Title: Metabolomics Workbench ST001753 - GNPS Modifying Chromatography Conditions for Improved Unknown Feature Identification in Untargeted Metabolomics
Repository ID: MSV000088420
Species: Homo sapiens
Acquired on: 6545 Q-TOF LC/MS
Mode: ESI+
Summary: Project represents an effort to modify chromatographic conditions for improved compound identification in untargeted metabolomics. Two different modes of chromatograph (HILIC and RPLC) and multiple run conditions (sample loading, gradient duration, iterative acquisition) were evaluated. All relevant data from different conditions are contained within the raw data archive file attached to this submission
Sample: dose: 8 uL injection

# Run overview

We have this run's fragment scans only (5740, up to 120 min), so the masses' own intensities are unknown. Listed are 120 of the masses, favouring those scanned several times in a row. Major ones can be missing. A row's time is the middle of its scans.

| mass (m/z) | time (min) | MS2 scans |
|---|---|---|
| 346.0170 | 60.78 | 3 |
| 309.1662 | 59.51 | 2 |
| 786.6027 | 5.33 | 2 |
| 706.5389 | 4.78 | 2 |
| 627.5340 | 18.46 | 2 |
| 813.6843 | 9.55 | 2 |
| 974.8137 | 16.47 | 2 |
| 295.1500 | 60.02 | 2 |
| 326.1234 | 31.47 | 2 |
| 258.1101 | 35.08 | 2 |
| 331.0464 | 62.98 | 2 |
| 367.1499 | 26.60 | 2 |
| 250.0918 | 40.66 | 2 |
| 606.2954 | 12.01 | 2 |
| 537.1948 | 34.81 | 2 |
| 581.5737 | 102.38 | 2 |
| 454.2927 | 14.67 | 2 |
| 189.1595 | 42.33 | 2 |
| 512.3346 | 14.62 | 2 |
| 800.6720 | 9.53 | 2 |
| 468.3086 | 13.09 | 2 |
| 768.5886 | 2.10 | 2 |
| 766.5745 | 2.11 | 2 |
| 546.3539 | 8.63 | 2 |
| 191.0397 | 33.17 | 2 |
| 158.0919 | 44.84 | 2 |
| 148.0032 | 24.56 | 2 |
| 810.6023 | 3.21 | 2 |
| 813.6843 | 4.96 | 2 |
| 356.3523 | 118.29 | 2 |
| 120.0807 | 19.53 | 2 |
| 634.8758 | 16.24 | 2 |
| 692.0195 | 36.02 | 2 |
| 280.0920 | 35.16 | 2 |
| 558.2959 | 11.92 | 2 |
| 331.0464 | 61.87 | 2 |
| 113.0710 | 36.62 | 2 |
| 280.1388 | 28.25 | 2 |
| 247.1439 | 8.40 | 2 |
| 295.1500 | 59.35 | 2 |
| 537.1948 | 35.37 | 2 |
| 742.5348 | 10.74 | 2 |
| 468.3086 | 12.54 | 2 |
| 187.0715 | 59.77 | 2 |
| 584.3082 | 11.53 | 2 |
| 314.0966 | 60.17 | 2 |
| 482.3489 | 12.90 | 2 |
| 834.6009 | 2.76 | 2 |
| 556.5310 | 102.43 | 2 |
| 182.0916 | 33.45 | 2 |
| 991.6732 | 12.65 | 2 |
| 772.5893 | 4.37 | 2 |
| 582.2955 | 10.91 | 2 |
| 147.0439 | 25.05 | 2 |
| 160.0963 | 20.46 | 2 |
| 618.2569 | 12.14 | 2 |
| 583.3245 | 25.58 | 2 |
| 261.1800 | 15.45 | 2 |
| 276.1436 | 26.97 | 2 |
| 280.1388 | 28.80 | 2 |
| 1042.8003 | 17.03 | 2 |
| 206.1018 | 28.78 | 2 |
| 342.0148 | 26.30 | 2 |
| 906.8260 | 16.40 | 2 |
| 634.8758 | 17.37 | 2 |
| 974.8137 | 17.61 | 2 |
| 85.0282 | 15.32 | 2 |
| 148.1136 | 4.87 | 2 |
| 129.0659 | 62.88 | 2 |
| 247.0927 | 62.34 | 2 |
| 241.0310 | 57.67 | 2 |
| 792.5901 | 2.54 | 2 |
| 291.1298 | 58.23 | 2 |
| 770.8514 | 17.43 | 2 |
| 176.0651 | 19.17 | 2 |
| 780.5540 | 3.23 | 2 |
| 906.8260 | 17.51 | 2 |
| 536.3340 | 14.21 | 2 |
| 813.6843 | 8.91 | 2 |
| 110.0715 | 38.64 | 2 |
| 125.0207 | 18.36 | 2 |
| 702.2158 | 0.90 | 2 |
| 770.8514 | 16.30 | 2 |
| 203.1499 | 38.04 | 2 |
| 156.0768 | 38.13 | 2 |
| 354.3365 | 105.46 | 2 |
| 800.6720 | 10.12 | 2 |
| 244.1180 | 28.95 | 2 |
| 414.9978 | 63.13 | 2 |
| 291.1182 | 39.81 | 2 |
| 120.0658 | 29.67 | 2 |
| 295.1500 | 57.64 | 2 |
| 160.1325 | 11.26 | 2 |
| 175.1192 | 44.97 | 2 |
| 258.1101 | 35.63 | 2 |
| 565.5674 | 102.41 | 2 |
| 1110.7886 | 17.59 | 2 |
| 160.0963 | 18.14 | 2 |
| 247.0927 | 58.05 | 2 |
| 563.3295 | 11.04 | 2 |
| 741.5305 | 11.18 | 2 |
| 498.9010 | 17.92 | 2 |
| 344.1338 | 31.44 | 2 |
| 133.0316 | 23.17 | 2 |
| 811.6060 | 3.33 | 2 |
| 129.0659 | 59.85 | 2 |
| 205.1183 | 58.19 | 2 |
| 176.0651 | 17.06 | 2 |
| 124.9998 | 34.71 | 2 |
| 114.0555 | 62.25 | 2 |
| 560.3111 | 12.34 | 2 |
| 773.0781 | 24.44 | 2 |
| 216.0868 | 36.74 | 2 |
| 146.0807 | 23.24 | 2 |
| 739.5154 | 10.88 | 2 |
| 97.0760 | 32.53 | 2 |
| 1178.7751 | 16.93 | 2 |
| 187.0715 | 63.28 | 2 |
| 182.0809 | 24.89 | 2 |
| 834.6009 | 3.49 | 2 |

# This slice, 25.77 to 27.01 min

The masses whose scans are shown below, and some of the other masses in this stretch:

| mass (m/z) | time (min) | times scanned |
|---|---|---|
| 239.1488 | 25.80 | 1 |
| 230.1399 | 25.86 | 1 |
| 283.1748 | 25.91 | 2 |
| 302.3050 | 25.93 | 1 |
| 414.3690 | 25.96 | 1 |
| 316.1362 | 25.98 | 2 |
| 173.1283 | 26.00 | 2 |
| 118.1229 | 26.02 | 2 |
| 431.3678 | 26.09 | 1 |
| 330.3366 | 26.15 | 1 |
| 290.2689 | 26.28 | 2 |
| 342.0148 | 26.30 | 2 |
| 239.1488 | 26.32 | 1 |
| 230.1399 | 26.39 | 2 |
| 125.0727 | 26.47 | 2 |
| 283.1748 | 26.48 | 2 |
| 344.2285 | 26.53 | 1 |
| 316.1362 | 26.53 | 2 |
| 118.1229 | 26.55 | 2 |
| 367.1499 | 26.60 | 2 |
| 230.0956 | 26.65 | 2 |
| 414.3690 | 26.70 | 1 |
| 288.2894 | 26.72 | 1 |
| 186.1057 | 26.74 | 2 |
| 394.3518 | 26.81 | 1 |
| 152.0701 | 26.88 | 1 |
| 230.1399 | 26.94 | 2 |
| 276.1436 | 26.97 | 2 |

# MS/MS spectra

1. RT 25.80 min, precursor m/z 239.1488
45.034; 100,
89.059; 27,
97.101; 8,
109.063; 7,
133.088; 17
[M+H]+ of C10H22O6; probably pentaethylene glycol, OCCOCCOCCOCCOCCO or a near isomer. Likely class: Organooxygen compounds.
Peaks: 45.034 C2H5O+; 89.059 C4H9O2+; 97.101 C7H13+
Chance of each structure for C10H22O6 [M+H]+: pentaethylene glycol, OCCOCCOCCOCCOCCO (38%); something else (62%)

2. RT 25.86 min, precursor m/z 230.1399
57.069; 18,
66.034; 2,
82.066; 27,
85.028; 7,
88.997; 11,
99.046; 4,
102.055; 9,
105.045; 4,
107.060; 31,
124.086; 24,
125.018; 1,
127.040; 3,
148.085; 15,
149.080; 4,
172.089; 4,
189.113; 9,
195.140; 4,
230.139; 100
Best ion formula, uncertain: C12H16N5+. This ion alone may not settle the call.
Peaks: 57.069 C4H9+; 66.034 C4H4N+; 105.045 C6H5N2+; 107.060 C6H7N2+; 124.086 C6H10N3+; 189.113 C10H13N4+; 230.139 C12H16N5+ precursor

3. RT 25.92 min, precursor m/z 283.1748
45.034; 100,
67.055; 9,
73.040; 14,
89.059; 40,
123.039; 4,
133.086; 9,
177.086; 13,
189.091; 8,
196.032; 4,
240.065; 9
Likely formula C12H26O7 ([M+H]+, ion C12H27O7+). This scan alone may not settle the call.
Peaks: 45.034 C2H5O+; 89.059 C4H9O2+; 133.086 C6H13O3+
Chance of each structure for C12H26O7 [M+H]+: Hexaethylene glycol, OCCOCCOCCOCCOCCOCCO (21%); something else (79%)

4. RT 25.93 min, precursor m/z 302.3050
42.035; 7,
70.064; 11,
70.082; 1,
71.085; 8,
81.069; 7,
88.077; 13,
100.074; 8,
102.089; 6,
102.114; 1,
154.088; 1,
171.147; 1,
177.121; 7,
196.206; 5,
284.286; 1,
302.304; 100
Likely formula C18H39NO2 ([M+H]+, ion C18H40NO2+).

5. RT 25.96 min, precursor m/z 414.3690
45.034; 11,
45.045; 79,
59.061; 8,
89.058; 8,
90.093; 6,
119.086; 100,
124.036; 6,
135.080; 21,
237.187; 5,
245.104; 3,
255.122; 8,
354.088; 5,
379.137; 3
Tentative formulas, best first: C23H48N3O3+ 0.64. If right, neutral C23H47N3O3, [M+H]+. Assuming C23H48N3O3+: fragments: 135.080 C9H11O+, 119.086 C9H11+, 59.061 C2H7N2+, 45.034 C2H5O+. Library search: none.

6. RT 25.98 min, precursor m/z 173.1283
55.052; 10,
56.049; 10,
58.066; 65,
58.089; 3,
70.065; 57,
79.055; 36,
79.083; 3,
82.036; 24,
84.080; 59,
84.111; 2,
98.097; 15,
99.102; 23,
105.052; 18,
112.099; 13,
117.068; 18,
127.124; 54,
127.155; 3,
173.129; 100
Likely formula C8H16N2O2 ([M+H]+, ion C8H17N2O2+). This scan alone may not settle the call.
Peaks: 56.049 C3H6N+; 58.066 C3H8N+; 70.065 C4H8N+; 79.055 C6H7+; 84.080 C5H10N+; 98.097 C6H12N+; 173.129 C8H17N2O2+ precursor

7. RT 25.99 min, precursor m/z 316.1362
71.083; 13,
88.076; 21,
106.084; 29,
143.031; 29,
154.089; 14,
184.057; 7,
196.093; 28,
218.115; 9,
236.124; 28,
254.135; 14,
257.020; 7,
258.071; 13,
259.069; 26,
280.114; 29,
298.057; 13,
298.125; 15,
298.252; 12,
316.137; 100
Composition C12H23NNaO7+; not identified further. This scan alone may not settle the call.
Peaks: 88.076 C4H10NO+; 143.031 C4H8NaO4+; 184.057 C6H11NNaO4+; 236.124 C11H19NNaO3+; 254.135 C11H21NNaO4+; 298.125 C12H21NNaO6+; 316.137 C12H23NNaO7+ precursor

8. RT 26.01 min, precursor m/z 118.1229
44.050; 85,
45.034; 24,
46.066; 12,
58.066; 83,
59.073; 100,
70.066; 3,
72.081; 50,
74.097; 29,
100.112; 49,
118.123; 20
[M+H]+ of C6H15NO, probably N,N-Diethylethanolamine, CCN(CC)CCO. Likely class: Organonitrogen compounds.
Peaks: 44.050 C2H6N+; 45.034 C2H5O+; 46.066 C2H8N+; 58.066 C3H8N+; 72.081 C4H10N+; 74.097 C4H12N+; 100.112 C6H14N+; 118.123 C6H16NO+ precursor
Chance of each structure for C6H15NO [M+H]+: N,N-Diethylethanolamine, CCN(CC)CCO (80%); something else (20%)

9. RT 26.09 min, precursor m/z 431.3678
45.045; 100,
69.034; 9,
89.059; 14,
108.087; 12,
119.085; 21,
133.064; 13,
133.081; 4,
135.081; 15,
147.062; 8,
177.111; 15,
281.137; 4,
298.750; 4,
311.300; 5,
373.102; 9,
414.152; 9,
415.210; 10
By mass alone: 135.081 C9H11O+, 119.085 C9H11+, 89.059 C4H9O2+, 69.034 C4H5O+. No confident formula. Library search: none.

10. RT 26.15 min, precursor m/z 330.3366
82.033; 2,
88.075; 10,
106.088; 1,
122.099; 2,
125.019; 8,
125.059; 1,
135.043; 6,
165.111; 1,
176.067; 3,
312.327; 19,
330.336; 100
Composition C20H44NO2+; not identified further.
Peaks: 88.075 C4H10NO+; 312.327 C20H42NO+; 330.336 C20H44NO2+ precursor

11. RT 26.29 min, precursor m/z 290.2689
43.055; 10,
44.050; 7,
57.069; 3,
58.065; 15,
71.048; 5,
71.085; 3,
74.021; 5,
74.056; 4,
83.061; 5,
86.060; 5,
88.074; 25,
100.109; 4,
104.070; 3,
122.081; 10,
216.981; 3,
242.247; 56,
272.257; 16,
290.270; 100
Tentatively N,N-bis(2-hydroxyethyl)dodecan-1-amine oxide, CCCCCCCCCCCC[N+]([O-])(CCO)CCO or a related isomer (C16H35NO3, [M+H]+). Likely class: Organonitrogen compounds.
Peaks: 43.055 C3H7+; 44.050 C2H6N+; 58.065 C3H8N+; 71.085 C5H11+; 86.060 C4H8NO+; 104.070 C4H10NO2+; 122.081 C4H12NO3+; 242.247 C15H32NO+; 272.257 C16H34NO2+; 290.270 C16H36NO3+ precursor

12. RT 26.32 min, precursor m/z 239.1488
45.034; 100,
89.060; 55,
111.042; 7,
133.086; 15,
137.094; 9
[M+H]+ of C10H22O6; probably pentaethylene glycol, OCCOCCOCCOCCOCCO or a near isomer. Likely class: Organooxygen compounds.
Peaks: 45.034 C2H5O+; 89.060 C4H9O2+; 133.086 C6H13O3+
Chance of each structure for C10H22O6 [M+H]+: pentaethylene glycol, OCCOCCOCCOCCOCCO (38%); something else (62%)

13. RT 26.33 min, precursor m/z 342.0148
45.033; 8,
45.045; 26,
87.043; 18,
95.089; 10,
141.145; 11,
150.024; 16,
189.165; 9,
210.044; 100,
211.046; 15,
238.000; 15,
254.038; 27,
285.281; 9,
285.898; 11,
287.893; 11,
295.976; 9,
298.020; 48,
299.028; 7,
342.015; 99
By mass alone: 45.033 C2H5O+. No confident formula. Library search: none.

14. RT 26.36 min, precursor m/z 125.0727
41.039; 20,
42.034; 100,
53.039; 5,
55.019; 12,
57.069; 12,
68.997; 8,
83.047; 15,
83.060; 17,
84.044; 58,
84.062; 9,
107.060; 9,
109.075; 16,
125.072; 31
Best ion formula, uncertain: C6H9N2O+.
Peaks: 41.039 C3H5+; 42.034 C2H4N+; 53.039 C4H5+; 55.019 C3H3O+; 57.069 C4H9+; 83.060 C4H7N2+; 84.044 C4H6NO+; 107.060 C6H7N2+

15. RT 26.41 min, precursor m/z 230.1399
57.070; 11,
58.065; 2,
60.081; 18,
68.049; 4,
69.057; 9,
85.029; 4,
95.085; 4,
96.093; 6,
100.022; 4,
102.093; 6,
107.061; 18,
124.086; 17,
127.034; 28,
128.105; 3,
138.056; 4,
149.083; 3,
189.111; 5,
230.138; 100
Best ion formula, uncertain: C12H16N5+.
Peaks: 57.070 C4H9+; 58.065 C3H8N+; 60.081 C3H10N+; 68.049 C4H6N+; 95.085 C7H11+; 107.061 C6H7N2+; 149.083 C7H9N4+; 230.138 C12H16N5+ precursor

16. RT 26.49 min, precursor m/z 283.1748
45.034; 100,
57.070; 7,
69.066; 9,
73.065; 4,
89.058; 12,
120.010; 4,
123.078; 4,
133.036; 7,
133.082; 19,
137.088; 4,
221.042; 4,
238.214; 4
Best ion formula, uncertain: C12H27O7+. This ion alone may not settle the call.
Peaks: 45.034 C2H5O+; 57.070 C4H9+; 73.065 C4H9O+

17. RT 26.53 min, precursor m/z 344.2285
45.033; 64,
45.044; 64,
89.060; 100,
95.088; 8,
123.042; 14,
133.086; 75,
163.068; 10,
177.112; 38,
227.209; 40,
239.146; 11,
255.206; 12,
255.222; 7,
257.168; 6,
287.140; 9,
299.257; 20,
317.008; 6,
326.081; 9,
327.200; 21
[M+NH4]+ of C14H30O8; best candidate, uncertain: heptaethylene glycol, OCCOCCOCCOCCOCCOCCOCCO. This scan alone may not settle the call.
Peaks: 45.033 C2H5O+; 89.060 C4H9O2+; 133.086 C6H13O3+; 177.112 C8H17O4+; 327.200 C14H31O8+
Chance of each structure for C14H30O8 [M+NH4]+: heptaethylene glycol, OCCOCCOCCOCCOCCOCCOCCO (53%); something else (47%)

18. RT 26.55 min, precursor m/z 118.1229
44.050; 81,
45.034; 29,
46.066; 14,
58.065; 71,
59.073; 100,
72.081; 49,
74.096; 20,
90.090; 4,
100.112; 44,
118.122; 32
[M+H]+ of C6H15NO, probably N,N-Diethylethanolamine, CCN(CC)CCO. Likely class: Organonitrogen compounds.
Peaks: 44.050 C2H6N+; 45.034 C2H5O+; 46.066 C2H8N+; 58.065 C3H8N+; 72.081 C4H10N+; 74.096 C4H12N+; 100.112 C6H14N+; 118.122 C6H16NO+ precursor
Chance of each structure for C6H15NO [M+H]+: N,N-Diethylethanolamine, CCN(CC)CCO (80%); something else (20%)

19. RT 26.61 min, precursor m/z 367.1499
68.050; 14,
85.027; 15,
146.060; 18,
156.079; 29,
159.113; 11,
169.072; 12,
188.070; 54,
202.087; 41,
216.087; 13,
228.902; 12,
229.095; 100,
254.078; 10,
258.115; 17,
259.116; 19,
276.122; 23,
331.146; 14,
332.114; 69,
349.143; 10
[M+H]+ of C17H22N2O7; probably 1-beta-D-Glucopyranosyl-L-tryptophan, NC(Cc1cn(C2OC(CO)C(O)C(O)C2O)c2ccccc12)C(=O)O or a near isomer.
Peaks: 68.050 C4H6N+; 146.060 C9H8NO+; 159.113 C7H15N2O2+; 169.072 C8H11NO3+•; 188.070 C11H10NO2+; 202.087 C12H12NO2+; 216.087 C9H14NO5+; 229.095 C10H15NO5+•; 276.122 C15H18NO4+; 332.114 C17H18NO6+

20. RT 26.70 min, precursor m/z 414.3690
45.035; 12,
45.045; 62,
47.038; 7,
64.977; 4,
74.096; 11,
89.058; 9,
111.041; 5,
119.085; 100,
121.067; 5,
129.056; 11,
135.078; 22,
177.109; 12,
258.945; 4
By mass alone: 119.085 C9H11+, 74.096 C4H12N+. Tentative formulas, best first: C23H48N3O3+ 0.35. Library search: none.

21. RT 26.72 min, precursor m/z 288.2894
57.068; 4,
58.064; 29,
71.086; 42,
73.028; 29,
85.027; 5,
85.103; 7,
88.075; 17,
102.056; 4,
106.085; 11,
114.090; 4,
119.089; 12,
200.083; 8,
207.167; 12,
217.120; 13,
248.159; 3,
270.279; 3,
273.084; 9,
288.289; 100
Composition C17H38NO2+; not identified further.
Peaks: 58.064 C3H8N+; 71.086 C5H11+; 73.028 C3H5O2+; 88.075 C4H10NO+; 106.085 C4H12NO2+; 114.090 C6H12NO+; 270.279 C17H36NO+; 288.289 C17H38NO2+ precursor
Chance of each structure: FA 17:0, CCCCCCCCCCCCCCCCC(=O)O as [M+NH4]+ (29%); Methyl hexadecanoate, CCCCCCCCCCCCCCCC(=O)OC as [M+NH4]+ (16%); 2-(2-tridecoxyethoxy)ethanamine, CCCCCCCCCCCCCOCCOCCN as [M+H]+ (9%); something else (46%)

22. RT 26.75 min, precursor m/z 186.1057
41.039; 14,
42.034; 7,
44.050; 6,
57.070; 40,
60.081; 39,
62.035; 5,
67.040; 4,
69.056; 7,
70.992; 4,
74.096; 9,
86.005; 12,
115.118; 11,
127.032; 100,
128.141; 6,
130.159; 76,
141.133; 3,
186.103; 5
Best ion formula, uncertain: C8H16N3S+.
Peaks: 41.039 C3H5+; 42.034 C2H4N+; 44.050 C2H6N+; 57.070 C4H9+; 60.081 C3H10N+; 74.096 C4H12N+; 86.005 C3H4NS+; 127.032 C5H7N2S+
Chance of each structure for C8H16N3S [M]+: C[N+](C)(C)CCc1c[nH]c(=S)[nH]1 (19%); C[N+](C)(C)CCn1cc[nH]c1=S (in silico) (3%); something else (78%)

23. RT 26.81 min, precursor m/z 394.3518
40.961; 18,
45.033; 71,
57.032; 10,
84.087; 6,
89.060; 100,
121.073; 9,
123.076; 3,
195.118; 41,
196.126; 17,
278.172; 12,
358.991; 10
Likely formula C21H44O5 ([M+NH4]+, ion C21H48NO5+). Likely class: Organooxygen compounds. This scan alone may not settle the call.
Peaks: 45.033 C2H5O+
Chance of each structure for C21H44O5 [M+NH4]+: 2-[2-[2-(2-tridecoxyethoxy)ethoxy]ethoxy]ethanol, CCCCCCCCCCCCCOCCOCCOCCOCCO (13%); CCCCCCCCCCCC(C)OCCOCCOCCOCCO (in silico) (3%); something else (84%)

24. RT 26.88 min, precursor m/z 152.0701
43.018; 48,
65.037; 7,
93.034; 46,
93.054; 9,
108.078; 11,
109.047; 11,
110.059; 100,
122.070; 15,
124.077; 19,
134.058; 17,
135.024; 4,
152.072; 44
Likely formula C8H9NO2 ([M+H]+, ion C8H10NO2+). This scan alone may not settle the call.
Peaks: 43.018 C2H3O+; 93.034 C6H5O+; 110.059 C6H8NO+; 152.072 C8H10NO2+ precursor
Chance of each structure for C8H9NO2 [M+H]+: Acetaminophen, CC(=O)Nc1ccc(O)cc1 (48%); something else (52%)

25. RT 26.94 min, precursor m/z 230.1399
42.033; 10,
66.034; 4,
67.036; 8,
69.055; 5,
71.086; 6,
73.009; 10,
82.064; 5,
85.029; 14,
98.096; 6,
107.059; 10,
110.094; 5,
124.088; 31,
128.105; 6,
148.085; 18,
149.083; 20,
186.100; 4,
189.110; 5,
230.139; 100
Composition C12H16N5+; not identified further. This scan alone may not settle the call.

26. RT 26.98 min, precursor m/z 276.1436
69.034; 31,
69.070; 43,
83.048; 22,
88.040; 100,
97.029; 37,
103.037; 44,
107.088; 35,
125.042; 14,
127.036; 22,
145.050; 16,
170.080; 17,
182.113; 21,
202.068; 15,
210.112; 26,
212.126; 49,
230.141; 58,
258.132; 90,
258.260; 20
Likely formula C12H21NO6 ([M+H]+, ion C12H22NO6+). Likely class: Carboxylic acids and derivatives.
Peaks: 69.034 C4H5O+; 69.070 C5H9+; 83.048 C5H7O+; 88.040 C3H6NO2+; 97.029 C5H5O2+; 145.050 C6H9O4+; 210.112 C11H16NO3+; 258.132 C12H20NO5+

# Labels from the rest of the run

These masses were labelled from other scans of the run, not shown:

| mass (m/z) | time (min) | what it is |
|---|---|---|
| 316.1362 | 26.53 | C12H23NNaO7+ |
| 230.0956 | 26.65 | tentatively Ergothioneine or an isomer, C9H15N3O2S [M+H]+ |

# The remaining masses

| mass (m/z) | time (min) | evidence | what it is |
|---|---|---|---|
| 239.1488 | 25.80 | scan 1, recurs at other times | likely pentaethylene glycol or an isomer, C10H22O6 [M+H]+, usually a lab contaminant (perhaps background, or a peak's tail) |
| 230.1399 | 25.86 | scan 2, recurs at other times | tentatively C12H16N5+ (perhaps background, or a peak's tail) |
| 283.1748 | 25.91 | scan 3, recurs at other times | probably C12H26O7 [M+H]+ (perhaps background, or a peak's tail) |
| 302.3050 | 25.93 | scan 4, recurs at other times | probably C18H39NO2 [M+H]+ (perhaps background, or a peak's tail) |
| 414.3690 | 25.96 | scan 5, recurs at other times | no label (perhaps background, or a peak's tail) |
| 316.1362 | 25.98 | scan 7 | probably C12H23NNaO7+ |
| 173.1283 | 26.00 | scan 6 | probably C8H16N2O2 [M+H]+ |
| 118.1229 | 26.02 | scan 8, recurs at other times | likely N,N-Diethylethanolamine, C6H15NO [M+H]+, usually a lab contaminant (perhaps background, or a peak's tail) |
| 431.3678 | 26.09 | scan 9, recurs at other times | no label (perhaps background, or a peak's tail) |
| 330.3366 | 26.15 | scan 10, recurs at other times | C20H44NO2+ (perhaps background, or a peak's tail) |
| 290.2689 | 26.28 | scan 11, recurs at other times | tentatively N,N-bis(2-hydroxyethyl)dodecan-1-amine oxide or an isomer, C16H35NO3 [M+H]+, usually a lab contaminant (perhaps background, or a peak's tail) |
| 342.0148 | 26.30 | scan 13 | no label |
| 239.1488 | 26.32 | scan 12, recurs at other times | likely pentaethylene glycol or an isomer, C10H22O6 [M+H]+, usually a lab contaminant (perhaps background, or a peak's tail) |
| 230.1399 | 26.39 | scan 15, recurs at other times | tentatively C12H16N5+ (perhaps background, or a peak's tail) |
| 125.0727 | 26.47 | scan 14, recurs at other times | tentatively C6H9N2O+ (perhaps background, or a peak's tail) |
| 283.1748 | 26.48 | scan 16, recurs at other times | tentatively C12H27O7+ (perhaps background, or a peak's tail) |
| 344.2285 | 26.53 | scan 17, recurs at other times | tentatively heptaethylene glycol, C14H30O8 [M+NH4]+, usually a lab contaminant (perhaps background, or a peak's tail) |
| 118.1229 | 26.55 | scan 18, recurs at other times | likely N,N-Diethylethanolamine, C6H15NO [M+H]+, usually a lab contaminant (perhaps background, or a peak's tail) |
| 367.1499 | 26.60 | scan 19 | likely 1-beta-D-Glucopyranosyl-L-tryptophan or an isomer, C17H22N2O7 [M+H]+ |
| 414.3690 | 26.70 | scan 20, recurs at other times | no label (perhaps background, or a peak's tail) |
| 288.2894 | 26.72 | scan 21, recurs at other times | C17H38NO2+ (perhaps background, or a peak's tail) |
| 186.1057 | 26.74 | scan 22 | tentatively C8H16N3S+ |
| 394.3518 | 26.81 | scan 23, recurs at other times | probably C21H44O5 [M+NH4]+ (perhaps background, or a peak's tail) |
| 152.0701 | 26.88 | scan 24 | probably C8H9NO2 [M+H]+ |
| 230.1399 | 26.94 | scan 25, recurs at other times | probably C12H16N5+ (perhaps background, or a peak's tail) |
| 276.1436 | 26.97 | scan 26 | probably C12H21NO6 [M+H]+ |